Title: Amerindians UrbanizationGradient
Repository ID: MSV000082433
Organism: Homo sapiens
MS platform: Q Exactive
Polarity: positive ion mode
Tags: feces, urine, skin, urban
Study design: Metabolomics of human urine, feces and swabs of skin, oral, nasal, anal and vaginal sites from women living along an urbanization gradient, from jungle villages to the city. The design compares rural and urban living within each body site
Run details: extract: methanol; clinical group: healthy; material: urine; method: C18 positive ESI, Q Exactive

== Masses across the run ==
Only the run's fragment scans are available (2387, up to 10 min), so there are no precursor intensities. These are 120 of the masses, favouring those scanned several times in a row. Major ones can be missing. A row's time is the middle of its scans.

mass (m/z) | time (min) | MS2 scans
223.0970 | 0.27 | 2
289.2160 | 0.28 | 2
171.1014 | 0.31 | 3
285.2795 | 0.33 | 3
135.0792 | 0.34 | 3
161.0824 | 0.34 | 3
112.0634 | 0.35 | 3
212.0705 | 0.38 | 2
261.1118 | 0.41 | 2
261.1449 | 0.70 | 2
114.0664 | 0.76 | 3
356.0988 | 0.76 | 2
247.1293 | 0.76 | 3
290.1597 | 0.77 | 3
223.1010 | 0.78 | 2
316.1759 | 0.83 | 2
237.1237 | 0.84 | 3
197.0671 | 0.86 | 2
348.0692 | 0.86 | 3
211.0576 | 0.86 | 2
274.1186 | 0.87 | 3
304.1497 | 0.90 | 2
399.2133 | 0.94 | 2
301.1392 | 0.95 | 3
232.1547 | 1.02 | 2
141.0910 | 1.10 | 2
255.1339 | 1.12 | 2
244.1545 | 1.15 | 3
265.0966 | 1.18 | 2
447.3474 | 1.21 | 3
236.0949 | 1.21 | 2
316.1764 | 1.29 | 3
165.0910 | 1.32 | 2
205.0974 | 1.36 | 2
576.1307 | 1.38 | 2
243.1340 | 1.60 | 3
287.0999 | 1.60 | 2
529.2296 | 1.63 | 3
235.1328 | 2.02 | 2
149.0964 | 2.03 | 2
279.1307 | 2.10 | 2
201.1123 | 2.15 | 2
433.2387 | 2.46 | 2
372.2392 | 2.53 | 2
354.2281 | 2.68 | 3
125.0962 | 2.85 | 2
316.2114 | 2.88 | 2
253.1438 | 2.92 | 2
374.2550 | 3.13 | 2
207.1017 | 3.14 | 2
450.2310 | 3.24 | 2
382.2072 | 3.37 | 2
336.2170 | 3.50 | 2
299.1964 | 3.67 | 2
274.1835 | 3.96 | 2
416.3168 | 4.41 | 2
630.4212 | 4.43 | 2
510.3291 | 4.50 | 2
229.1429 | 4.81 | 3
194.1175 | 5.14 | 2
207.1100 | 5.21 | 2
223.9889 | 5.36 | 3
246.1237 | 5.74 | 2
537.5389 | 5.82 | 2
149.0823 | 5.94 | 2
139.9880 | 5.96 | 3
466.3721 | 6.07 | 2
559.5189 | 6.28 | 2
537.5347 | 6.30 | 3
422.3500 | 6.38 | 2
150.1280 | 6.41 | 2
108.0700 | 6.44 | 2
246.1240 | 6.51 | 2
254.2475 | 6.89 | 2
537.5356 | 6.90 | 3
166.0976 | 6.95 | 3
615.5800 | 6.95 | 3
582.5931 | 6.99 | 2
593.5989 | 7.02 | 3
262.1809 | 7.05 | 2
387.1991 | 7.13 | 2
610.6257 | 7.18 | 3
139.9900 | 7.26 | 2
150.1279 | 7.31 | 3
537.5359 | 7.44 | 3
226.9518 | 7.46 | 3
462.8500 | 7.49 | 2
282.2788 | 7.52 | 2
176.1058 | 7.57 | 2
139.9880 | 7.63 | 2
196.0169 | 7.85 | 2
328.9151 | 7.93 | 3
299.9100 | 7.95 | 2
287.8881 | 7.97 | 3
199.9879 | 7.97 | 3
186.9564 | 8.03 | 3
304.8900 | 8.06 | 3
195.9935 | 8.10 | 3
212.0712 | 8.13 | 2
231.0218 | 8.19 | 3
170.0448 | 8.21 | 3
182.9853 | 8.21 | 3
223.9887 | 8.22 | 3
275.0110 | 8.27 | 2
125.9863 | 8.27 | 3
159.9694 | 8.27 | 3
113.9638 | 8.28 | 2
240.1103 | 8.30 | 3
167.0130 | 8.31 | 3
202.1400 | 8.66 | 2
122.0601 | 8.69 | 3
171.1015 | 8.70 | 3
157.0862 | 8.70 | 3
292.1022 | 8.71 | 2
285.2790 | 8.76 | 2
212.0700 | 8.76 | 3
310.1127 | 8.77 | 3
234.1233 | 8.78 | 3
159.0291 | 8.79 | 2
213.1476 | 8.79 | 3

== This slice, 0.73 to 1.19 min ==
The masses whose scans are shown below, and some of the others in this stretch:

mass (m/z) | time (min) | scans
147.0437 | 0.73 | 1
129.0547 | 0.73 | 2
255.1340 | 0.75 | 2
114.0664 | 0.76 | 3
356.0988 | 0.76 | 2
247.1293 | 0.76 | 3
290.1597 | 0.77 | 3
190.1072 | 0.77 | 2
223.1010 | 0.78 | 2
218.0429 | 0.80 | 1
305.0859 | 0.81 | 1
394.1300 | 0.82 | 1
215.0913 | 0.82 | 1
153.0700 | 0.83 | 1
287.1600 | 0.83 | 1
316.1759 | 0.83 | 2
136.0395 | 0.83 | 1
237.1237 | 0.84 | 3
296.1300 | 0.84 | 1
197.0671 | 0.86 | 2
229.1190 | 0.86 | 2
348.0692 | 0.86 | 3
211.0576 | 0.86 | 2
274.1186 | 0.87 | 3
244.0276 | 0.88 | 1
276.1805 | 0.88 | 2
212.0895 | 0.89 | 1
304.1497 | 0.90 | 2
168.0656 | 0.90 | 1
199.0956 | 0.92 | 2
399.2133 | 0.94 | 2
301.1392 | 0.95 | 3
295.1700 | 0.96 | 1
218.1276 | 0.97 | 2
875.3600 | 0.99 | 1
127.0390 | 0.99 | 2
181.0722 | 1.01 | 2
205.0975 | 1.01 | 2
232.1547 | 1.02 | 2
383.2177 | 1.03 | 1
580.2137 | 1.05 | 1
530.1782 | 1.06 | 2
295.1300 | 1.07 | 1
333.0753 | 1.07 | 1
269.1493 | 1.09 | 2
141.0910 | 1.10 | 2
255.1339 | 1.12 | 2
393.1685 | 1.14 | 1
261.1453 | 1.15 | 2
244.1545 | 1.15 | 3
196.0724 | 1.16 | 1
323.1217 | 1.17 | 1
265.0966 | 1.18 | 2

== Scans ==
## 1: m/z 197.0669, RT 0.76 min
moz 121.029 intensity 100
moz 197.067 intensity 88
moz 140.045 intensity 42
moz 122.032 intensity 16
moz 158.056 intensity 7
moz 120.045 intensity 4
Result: The ion is C7H9N4O3+.

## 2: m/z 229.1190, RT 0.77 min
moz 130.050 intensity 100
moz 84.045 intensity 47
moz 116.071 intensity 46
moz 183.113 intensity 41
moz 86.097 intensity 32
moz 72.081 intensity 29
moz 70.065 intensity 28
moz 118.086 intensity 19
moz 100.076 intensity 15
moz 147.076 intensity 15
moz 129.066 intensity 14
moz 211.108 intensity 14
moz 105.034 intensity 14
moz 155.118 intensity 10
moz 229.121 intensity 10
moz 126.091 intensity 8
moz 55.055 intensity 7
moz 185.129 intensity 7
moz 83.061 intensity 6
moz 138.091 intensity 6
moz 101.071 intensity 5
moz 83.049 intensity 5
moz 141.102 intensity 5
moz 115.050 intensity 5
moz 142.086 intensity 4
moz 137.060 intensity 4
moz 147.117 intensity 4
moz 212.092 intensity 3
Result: Ion formula probably C10H17N2O4+. Class: Carboxylic acids and derivatives. This scan alone may not settle the call.
Annotated peaks:
- 55.055 C4H7+ (C6H10N2O4 lost)
- 70.065 C4H8N+ (C6H9NO4 lost)
- 72.081 C4H10N+ (C6H7NO4 lost)
- 83.049 C5H7O+ (C5H10N2O3 lost)
- 83.061 C4H7N2+ (C6H10O4 lost)
- 84.045 C4H6NO+ (C6H11NO3 lost)
- 86.097 C5H12N+ (C5H5NO4 lost)
- 100.076 C5H10NO+ (C5H7NO3 lost)
- 101.071 C4H9N2O+ (C6H8O3 lost)
- 105.034 C7H5O+
- 115.050 C4H7N2O2+ (C6H10O2 lost)
- 116.071 C5H10NO2+ (C5H7NO2 lost)
- 118.086 C5H12NO2+ (C5H5NO2 lost)
- 126.091 C7H12NO+ (C3H5NO3 lost)
- 129.066 C5H9N2O2+ (C5H8O2 lost)
- 130.050 C5H8NO3+ (C5H9NO lost)
- 138.091 C8H12NO+ (C2H5NO3 lost)
- 141.102 C7H13N2O+ (C3H4O3 lost)
- 142.086 C7H12NO2+ (C3H5NO2 lost)
- 147.076 C5H11N2O3+ (C5H6O lost)
- 155.118 C8H15N2O+ (C2H2O3 lost)
- 183.113 C9H15N2O2+ (CH2O2 lost)
- 185.129 C9H17N2O2+ (CO2 lost)
- 211.108 C10H15N2O3+ (H2O lost)
- 229.121 C10H17N2O4+ (precursor)

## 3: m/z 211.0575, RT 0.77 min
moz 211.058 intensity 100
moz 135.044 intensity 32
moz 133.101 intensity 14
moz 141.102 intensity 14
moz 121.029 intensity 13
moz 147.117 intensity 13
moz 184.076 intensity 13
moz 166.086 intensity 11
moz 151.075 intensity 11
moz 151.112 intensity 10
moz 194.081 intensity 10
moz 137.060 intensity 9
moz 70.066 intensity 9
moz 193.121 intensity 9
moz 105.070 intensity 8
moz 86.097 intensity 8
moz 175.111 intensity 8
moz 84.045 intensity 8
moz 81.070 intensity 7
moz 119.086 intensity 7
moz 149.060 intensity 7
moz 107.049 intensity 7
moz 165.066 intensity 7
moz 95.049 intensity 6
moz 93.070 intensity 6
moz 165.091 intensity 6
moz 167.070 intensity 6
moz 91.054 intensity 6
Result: By mass alone: 95.049 C6H7O+, 81.070 C6H9+.

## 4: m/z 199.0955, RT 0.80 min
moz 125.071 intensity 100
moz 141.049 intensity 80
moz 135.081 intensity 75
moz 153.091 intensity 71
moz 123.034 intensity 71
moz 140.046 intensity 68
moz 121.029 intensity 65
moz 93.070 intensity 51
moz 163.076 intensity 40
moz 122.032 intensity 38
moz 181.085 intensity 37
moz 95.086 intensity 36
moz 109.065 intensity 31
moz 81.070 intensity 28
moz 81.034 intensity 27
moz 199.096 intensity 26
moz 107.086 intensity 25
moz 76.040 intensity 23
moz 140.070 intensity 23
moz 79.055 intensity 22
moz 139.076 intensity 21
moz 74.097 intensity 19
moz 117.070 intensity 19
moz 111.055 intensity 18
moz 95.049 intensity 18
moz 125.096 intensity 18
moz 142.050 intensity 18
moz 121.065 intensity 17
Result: Ion C10H15O4+, likely [M+H]+ of C10H14O4; structure open. This scan alone may not settle the call.
Annotated peaks:
- 79.055 C6H7+ (C4H8O4 lost)
- 81.034 C5H5O+ (C5H10O3 lost)
- 81.070 C6H9+ (C4H6O4 lost)
- 93.070 C7H9+ (C3H6O4 lost)
- 95.049 C6H7O+ (C4H8O3 lost)
- 95.086 C7H11+ (C3H4O4 lost)
- 107.086 C8H11+ (C2H4O4 lost)
- 109.065 C7H9O+ (C3H6O3 lost)
- 117.070 C9H9+
- 121.029 C7H5O2+
- 121.065 C8H9O+ (C2H6O3 lost)
- 125.096 C8H13O+ (C2H2O3 lost)
- 135.081 C9H11O+ (CH2O2 + H2O lost)
- 139.076 C8H11O2+ (C2H4O2 lost)
- 153.091 C9H13O2+ (CH2O2 lost)
- 163.076 C10H11O2+ (2 H2O lost)
- 181.085 C10H13O3+ (H2O lost)
- 199.096 C10H15O4+ (precursor)

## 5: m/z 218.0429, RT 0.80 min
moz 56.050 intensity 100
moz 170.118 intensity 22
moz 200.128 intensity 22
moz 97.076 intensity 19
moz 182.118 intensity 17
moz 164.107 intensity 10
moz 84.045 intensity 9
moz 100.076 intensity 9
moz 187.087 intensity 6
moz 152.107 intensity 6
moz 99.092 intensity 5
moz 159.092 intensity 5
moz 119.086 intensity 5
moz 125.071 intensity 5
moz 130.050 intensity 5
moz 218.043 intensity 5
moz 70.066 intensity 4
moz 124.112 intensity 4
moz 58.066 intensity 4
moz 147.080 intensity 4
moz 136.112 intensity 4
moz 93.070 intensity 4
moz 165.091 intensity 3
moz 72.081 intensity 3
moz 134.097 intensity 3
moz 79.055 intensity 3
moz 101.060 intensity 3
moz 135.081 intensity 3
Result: By mass alone: 84.045 C4H6NO+, 56.050 C3H6N+.

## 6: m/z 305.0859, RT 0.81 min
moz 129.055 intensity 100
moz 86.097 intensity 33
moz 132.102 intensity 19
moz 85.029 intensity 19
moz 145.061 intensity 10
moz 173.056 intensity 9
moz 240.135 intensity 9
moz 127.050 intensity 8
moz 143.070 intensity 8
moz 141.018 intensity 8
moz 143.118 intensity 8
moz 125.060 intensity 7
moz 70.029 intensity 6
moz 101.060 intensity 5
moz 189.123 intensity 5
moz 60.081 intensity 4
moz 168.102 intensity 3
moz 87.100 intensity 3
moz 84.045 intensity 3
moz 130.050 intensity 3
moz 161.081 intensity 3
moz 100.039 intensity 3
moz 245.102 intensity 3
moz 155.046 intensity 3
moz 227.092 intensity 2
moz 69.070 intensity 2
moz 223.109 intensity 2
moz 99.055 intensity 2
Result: Neutral losses: C6H8O6 to 129.055. By mass alone: 173.056 C6H9N2O4+, 145.061 C5H9N2O3+, 143.070 C7H11O3+, 127.050 C5H7N2O2+, 125.060 C7H9O2+, 86.097 C5H12N+, 85.029 C4H5O2+, 70.029 C3H4NO+.

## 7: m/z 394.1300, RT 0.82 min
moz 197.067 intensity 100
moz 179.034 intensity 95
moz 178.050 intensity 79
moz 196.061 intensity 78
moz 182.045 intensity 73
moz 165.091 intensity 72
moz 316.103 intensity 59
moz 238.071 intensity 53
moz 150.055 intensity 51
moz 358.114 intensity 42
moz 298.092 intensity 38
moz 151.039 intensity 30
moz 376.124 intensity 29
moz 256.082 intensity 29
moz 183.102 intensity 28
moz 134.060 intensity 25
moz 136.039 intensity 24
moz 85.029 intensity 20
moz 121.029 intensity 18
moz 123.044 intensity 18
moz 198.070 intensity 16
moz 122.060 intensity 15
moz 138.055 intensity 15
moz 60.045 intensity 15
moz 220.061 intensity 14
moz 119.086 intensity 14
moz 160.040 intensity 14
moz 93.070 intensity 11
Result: By mass alone: 119.086 C9H11+, 93.070 C7H9+, 85.029 C4H5O2+, 60.045 C2H6NO+.

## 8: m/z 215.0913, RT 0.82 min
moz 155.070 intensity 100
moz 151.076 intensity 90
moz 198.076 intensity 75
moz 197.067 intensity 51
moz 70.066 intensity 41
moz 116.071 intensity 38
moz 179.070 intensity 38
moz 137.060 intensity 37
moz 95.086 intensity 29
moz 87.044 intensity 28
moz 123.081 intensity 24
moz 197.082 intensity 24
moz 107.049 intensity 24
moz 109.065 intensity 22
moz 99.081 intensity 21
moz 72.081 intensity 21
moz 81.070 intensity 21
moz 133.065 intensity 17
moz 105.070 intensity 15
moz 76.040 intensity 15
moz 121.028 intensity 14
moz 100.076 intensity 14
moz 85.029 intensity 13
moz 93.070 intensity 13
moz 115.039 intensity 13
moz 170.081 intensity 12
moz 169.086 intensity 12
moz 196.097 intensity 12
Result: Neutral losses: H2O to 197.082, 2 H2O to 179.070, C2H4O2 to 155.070, CH2O2 + H2O to 151.076. By mass alone: 155.070 C8H11O3+, 123.081 C8H11O+, 115.039 C5H7O3+, 109.065 C7H9O+, 107.049 C7H7O+, 105.070 C8H9+, 99.081 C6H11O+, 95.086 C7H11+, 93.070 C7H9+, 87.044 C4H7O2+, 85.029 C4H5O2+, 81.070 C6H9+, 76.040 C2H6NO2+, 72.081 C4H10N+, 70.066 C4H8N+.

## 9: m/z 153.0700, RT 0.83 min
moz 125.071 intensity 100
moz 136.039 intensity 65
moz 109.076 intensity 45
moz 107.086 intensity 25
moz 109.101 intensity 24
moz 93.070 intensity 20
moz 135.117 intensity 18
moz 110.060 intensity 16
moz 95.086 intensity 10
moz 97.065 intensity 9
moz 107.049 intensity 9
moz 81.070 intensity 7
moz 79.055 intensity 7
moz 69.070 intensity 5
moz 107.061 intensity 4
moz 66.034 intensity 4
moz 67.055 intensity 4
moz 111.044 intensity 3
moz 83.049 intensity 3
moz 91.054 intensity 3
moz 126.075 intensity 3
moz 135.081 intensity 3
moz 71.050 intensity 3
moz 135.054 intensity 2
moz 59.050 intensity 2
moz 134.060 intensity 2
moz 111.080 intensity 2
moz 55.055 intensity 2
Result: No annotation.

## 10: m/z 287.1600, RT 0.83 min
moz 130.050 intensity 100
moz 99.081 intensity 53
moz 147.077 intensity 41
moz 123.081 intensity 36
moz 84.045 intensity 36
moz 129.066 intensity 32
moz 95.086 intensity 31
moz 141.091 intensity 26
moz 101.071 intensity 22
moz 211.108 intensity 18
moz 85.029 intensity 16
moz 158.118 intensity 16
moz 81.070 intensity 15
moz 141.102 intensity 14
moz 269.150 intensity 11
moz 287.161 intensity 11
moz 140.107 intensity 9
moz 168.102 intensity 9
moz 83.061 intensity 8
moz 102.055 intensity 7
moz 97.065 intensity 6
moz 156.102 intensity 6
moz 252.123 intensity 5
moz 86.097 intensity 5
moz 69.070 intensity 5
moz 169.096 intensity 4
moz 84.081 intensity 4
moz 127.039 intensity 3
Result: Ion C13H23N2O5+, likely [M+H]+ of C13H22N2O5; structure open. Class: Carboxylic acids and derivatives.
Annotated peaks:
- 69.070 C5H9+
- 81.070 C6H9+
- 83.061 C4H7N2+
- 84.045 C4H6NO+
- 85.029 C4H5O2+
- 86.097 C5H12N+
- 95.086 C7H11+ (C6H12N2O5 lost)
- 97.065 C6H9O+ (C7H14N2O4 lost)
- 99.081 C6H11O+ (C7H12N2O4 lost)
- 101.071 C4H9N2O+ (C9H14O4 lost)
- 102.055 C4H8NO2+ (C9H15NO3 lost)
- 123.081 C8H11O+ (C5H12N2O4 lost)
- 129.066 C5H9N2O2+ (C8H14O3 lost)
- 130.050 C5H8NO3+ (C8H15NO2 lost)
- 140.107 C8H14NO+ (C5H9NO4 lost)
- 141.091 C8H13O2+ (C5H10N2O3 lost)
- 141.102 C7H13N2O+ (C6H10O4 lost)
- 147.077 C5H11N2O3+ (C8H12O2 lost)
- 156.102 C8H14NO2+ (C5H9NO3 lost)
- 158.118 C8H16NO2+ (C5H7NO3 lost)
- 168.102 C9H14NO2+ (C4H9NO3 lost)
- 211.108 C10H15N2O3+ (C3H8O2 lost)
- 252.123 C13H18NO4+ (H2O + NH3 lost)
- 269.150 C13H21N2O4+ (H2O lost)
- 287.161 C13H23N2O5+ (precursor)

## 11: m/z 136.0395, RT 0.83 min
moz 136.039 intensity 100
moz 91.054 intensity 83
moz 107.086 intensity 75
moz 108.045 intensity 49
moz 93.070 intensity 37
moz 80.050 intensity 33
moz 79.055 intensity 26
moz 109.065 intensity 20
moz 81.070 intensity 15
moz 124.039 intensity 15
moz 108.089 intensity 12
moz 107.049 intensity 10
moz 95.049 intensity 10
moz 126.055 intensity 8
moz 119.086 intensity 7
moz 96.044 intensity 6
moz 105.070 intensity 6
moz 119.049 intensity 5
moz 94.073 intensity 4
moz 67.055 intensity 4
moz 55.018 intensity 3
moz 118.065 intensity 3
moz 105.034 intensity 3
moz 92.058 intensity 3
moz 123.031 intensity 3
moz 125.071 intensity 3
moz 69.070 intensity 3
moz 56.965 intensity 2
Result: The ion is C7H6NO2+.

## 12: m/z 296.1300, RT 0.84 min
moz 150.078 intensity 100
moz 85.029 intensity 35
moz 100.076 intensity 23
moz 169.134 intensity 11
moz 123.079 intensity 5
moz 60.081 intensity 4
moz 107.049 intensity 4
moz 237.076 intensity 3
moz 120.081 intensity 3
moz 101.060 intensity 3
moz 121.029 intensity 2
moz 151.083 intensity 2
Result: By mass alone: 150.078 C6H8N5+, 100.076 C5H10NO+, 85.029 C4H5O2+.

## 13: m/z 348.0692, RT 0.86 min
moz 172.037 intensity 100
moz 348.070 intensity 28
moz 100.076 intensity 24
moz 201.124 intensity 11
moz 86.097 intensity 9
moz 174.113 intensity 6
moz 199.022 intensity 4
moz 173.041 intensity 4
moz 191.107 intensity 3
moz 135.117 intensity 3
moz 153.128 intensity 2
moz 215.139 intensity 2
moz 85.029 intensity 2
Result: Ion C14H15NNaO8+, likely [M+Na]+ of C14H15NO8; structure open. Class: Organooxygen compounds. This scan alone may not settle the call.
Annotated peaks:
- 100.076 C5H10NO+
- 172.037 C8H7NNaO2+ (C6H8O6 lost)
- 199.022 C6H8NaO6+ (C8H7NO2 lost)
- 348.070 C14H15NNaO8+ (precursor)

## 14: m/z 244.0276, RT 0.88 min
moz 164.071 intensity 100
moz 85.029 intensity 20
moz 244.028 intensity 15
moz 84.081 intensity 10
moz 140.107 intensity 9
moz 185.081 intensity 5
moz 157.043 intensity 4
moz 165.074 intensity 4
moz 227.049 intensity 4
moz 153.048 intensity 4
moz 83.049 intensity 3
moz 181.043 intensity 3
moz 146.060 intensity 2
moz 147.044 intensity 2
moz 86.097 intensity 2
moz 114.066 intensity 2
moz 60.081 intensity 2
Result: Neutral losses: SO3 to 164.071. Formula candidates: C9H10NO5S+ 0.70. The first would be C9H9NO5S as [M+H]+. Under C9H10NO5S+: fragments: 164.071 C9H10NO2+, 85.029 C4H5O2+.

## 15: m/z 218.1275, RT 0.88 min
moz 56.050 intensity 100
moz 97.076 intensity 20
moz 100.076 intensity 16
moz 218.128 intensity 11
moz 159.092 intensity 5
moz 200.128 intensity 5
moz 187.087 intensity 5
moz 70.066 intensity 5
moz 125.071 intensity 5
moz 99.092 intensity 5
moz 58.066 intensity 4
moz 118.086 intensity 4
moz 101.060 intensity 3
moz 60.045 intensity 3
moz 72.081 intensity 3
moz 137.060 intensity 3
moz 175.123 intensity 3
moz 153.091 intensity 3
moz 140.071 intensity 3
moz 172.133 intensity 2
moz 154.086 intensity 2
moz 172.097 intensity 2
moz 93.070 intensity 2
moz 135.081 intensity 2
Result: [M+H]+ of C12H15N3O; a weak lead is Noramidopyrine, CNc1c(C)n(C)n(-c2ccccc2)c1=O or something close to it.
Candidates for C12H15N3O [M+H]+, with the chance of each:
- 0.16 Noramidopyrine, CNc1c(C)n(C)n(-c2ccccc2)c1=O
- 0.84 none of these
Annotated peaks:
- 56.050 C3H6N+ (C9H10N2O lost)
- 58.066 C3H8N+ (C9H8N2O lost)
- 70.066 C4H8N+ (C8H8N2O lost)
- 97.076 C5H9N2+ (C7H7NO lost)
- 99.092 C5H11N2+ (C7H5NO lost)
- 100.076 C5H10NO+ (C7H6N2 lost)
- 125.071 C6H9N2O+ (C6H7N lost)
- 159.092 C10H11N2+ (C2H5NO lost)
- 187.087 C11H11N2O+ (CH5N lost)
- 218.128 C12H16N3O+ (precursor)

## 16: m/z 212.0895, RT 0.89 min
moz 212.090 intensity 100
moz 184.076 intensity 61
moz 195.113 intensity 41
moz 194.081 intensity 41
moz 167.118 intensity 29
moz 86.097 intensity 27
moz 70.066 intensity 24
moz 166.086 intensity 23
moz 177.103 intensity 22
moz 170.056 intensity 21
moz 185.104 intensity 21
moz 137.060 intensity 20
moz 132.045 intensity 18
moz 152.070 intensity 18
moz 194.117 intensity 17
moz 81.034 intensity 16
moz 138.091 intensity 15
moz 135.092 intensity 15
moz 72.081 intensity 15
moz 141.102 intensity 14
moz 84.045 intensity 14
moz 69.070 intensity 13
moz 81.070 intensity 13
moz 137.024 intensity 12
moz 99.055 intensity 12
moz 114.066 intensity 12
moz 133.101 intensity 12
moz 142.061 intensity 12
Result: By mass alone: 142.061 C5H8N3O2+, 135.092 C8H11N2+, 86.097 C5H12N+, 84.045 C4H6NO+, 81.070 C6H9+, 72.081 C4H10N+, 70.066 C4H8N+, 69.070 C5H9+.

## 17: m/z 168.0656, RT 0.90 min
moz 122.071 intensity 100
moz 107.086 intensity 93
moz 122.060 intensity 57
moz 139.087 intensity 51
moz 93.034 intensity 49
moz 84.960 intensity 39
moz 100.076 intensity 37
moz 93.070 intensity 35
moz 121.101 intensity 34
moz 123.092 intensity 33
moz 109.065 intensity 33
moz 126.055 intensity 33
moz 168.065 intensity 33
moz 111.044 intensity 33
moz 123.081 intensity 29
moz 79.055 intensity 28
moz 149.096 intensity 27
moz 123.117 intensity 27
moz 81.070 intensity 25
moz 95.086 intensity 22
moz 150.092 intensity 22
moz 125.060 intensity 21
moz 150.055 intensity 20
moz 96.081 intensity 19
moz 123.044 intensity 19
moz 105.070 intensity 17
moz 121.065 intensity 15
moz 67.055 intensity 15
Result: Ion C8H10NO3+, likely [M+H]+ of C8H9NO3; structure open.

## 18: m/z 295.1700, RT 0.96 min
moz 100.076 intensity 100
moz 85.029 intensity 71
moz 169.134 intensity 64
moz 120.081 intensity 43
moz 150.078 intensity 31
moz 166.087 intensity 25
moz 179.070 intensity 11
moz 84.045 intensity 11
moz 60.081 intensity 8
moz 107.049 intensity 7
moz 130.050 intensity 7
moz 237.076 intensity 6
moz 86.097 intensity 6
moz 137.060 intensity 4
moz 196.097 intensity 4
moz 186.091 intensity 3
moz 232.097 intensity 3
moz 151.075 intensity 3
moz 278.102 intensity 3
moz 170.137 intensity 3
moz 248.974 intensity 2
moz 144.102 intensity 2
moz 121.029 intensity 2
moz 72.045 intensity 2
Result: By mass alone: 150.078 C6H8N5+, 120.081 C8H10N+, 100.076 C5H10NO+, 86.097 C5H12N+, 85.029 C4H5O2+, 84.045 C4H6NO+, 60.081 C3H10N+.

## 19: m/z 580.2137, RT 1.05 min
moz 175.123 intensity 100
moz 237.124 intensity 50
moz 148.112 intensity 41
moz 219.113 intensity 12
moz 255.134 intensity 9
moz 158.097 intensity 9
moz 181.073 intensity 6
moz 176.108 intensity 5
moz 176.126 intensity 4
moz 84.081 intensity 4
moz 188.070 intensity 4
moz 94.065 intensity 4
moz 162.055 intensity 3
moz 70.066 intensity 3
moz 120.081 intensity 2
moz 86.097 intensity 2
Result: By mass alone: 158.097 C11H12N+, 148.112 C10H14N+. Formula candidates: C26H34N3O12+ 0.15.

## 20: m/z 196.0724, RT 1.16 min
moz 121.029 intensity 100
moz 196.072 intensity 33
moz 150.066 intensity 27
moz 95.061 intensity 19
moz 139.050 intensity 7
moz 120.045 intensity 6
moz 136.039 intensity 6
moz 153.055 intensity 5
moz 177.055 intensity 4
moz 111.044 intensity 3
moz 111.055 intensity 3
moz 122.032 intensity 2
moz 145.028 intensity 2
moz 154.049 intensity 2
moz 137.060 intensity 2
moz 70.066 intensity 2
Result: Ion C8H10N3O3+, likely [M+H]+ of C8H9N3O3; structure open.
Annotated peaks:
- 95.061 C5H7N2+ (C3H3NO3 lost)
- 120.045 C7H6NO+ (CH4N2O2 lost)
- 121.029 C7H5O2+ (CH5N3O lost)
- 136.039 C7H6NO2+ (CH4N2O lost)
- 139.050 C6H7N2O2+ (C2H3NO lost)
- 150.066 C7H8N3O+ (CH2O2 lost)
- 196.072 C8H10N3O3+ (precursor)

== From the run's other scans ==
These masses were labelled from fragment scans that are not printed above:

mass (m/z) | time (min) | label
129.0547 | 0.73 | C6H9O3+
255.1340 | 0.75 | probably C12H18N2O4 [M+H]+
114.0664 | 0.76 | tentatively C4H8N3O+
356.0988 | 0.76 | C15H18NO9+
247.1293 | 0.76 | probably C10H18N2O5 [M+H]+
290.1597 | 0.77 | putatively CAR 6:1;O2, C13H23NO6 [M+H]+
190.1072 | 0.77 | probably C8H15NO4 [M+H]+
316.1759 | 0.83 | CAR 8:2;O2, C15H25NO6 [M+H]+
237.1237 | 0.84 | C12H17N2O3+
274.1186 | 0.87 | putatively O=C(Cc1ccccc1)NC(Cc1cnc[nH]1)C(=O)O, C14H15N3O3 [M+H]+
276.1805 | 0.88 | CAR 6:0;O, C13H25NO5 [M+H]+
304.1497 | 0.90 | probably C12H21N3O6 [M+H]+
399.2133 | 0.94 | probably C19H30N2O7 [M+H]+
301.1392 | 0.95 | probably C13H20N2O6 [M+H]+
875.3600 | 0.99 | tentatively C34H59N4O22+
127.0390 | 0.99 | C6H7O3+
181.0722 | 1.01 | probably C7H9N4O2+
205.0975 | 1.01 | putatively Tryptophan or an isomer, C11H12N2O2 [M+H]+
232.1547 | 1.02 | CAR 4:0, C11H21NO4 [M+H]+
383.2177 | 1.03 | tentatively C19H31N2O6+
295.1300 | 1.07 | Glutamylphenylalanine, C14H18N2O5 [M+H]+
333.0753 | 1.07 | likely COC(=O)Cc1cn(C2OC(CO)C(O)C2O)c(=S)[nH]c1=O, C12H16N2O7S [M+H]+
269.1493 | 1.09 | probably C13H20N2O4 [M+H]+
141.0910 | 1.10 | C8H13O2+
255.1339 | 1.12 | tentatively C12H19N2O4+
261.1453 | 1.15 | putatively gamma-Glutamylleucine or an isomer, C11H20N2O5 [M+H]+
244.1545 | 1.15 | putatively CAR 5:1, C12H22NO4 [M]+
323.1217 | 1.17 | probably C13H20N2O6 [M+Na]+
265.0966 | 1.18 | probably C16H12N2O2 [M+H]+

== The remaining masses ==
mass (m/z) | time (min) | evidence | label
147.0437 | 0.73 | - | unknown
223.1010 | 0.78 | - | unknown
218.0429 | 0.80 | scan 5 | unknown
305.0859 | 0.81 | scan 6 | unknown
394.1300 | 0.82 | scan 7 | unknown
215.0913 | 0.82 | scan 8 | unknown
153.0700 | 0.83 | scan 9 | unknown
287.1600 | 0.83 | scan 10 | probably C13H22N2O5 [M+H]+
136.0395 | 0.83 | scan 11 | probably C7H6NO2+
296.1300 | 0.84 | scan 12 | unknown
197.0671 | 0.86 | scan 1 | probably C7H9N4O3+
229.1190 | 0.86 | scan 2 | tentatively C10H17N2O4+
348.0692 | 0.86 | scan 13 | probably C14H15NO8 [M+Na]+
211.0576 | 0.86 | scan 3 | unknown
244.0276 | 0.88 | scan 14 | unknown
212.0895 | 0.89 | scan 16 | unknown
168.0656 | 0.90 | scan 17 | probably C8H9NO3 [M+H]+
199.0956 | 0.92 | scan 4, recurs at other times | probably C10H14O4 [M+H]+ (perhaps background, or a peak's tail)
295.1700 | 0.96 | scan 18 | unknown
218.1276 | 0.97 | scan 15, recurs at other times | tentatively Noramidopyrine or an isomer, C12H15N3O [M+H]+ (perhaps background, or a peak's tail)
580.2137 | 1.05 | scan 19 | unknown
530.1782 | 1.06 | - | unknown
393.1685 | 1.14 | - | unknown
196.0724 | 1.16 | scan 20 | probably C8H9N3O3 [M+H]+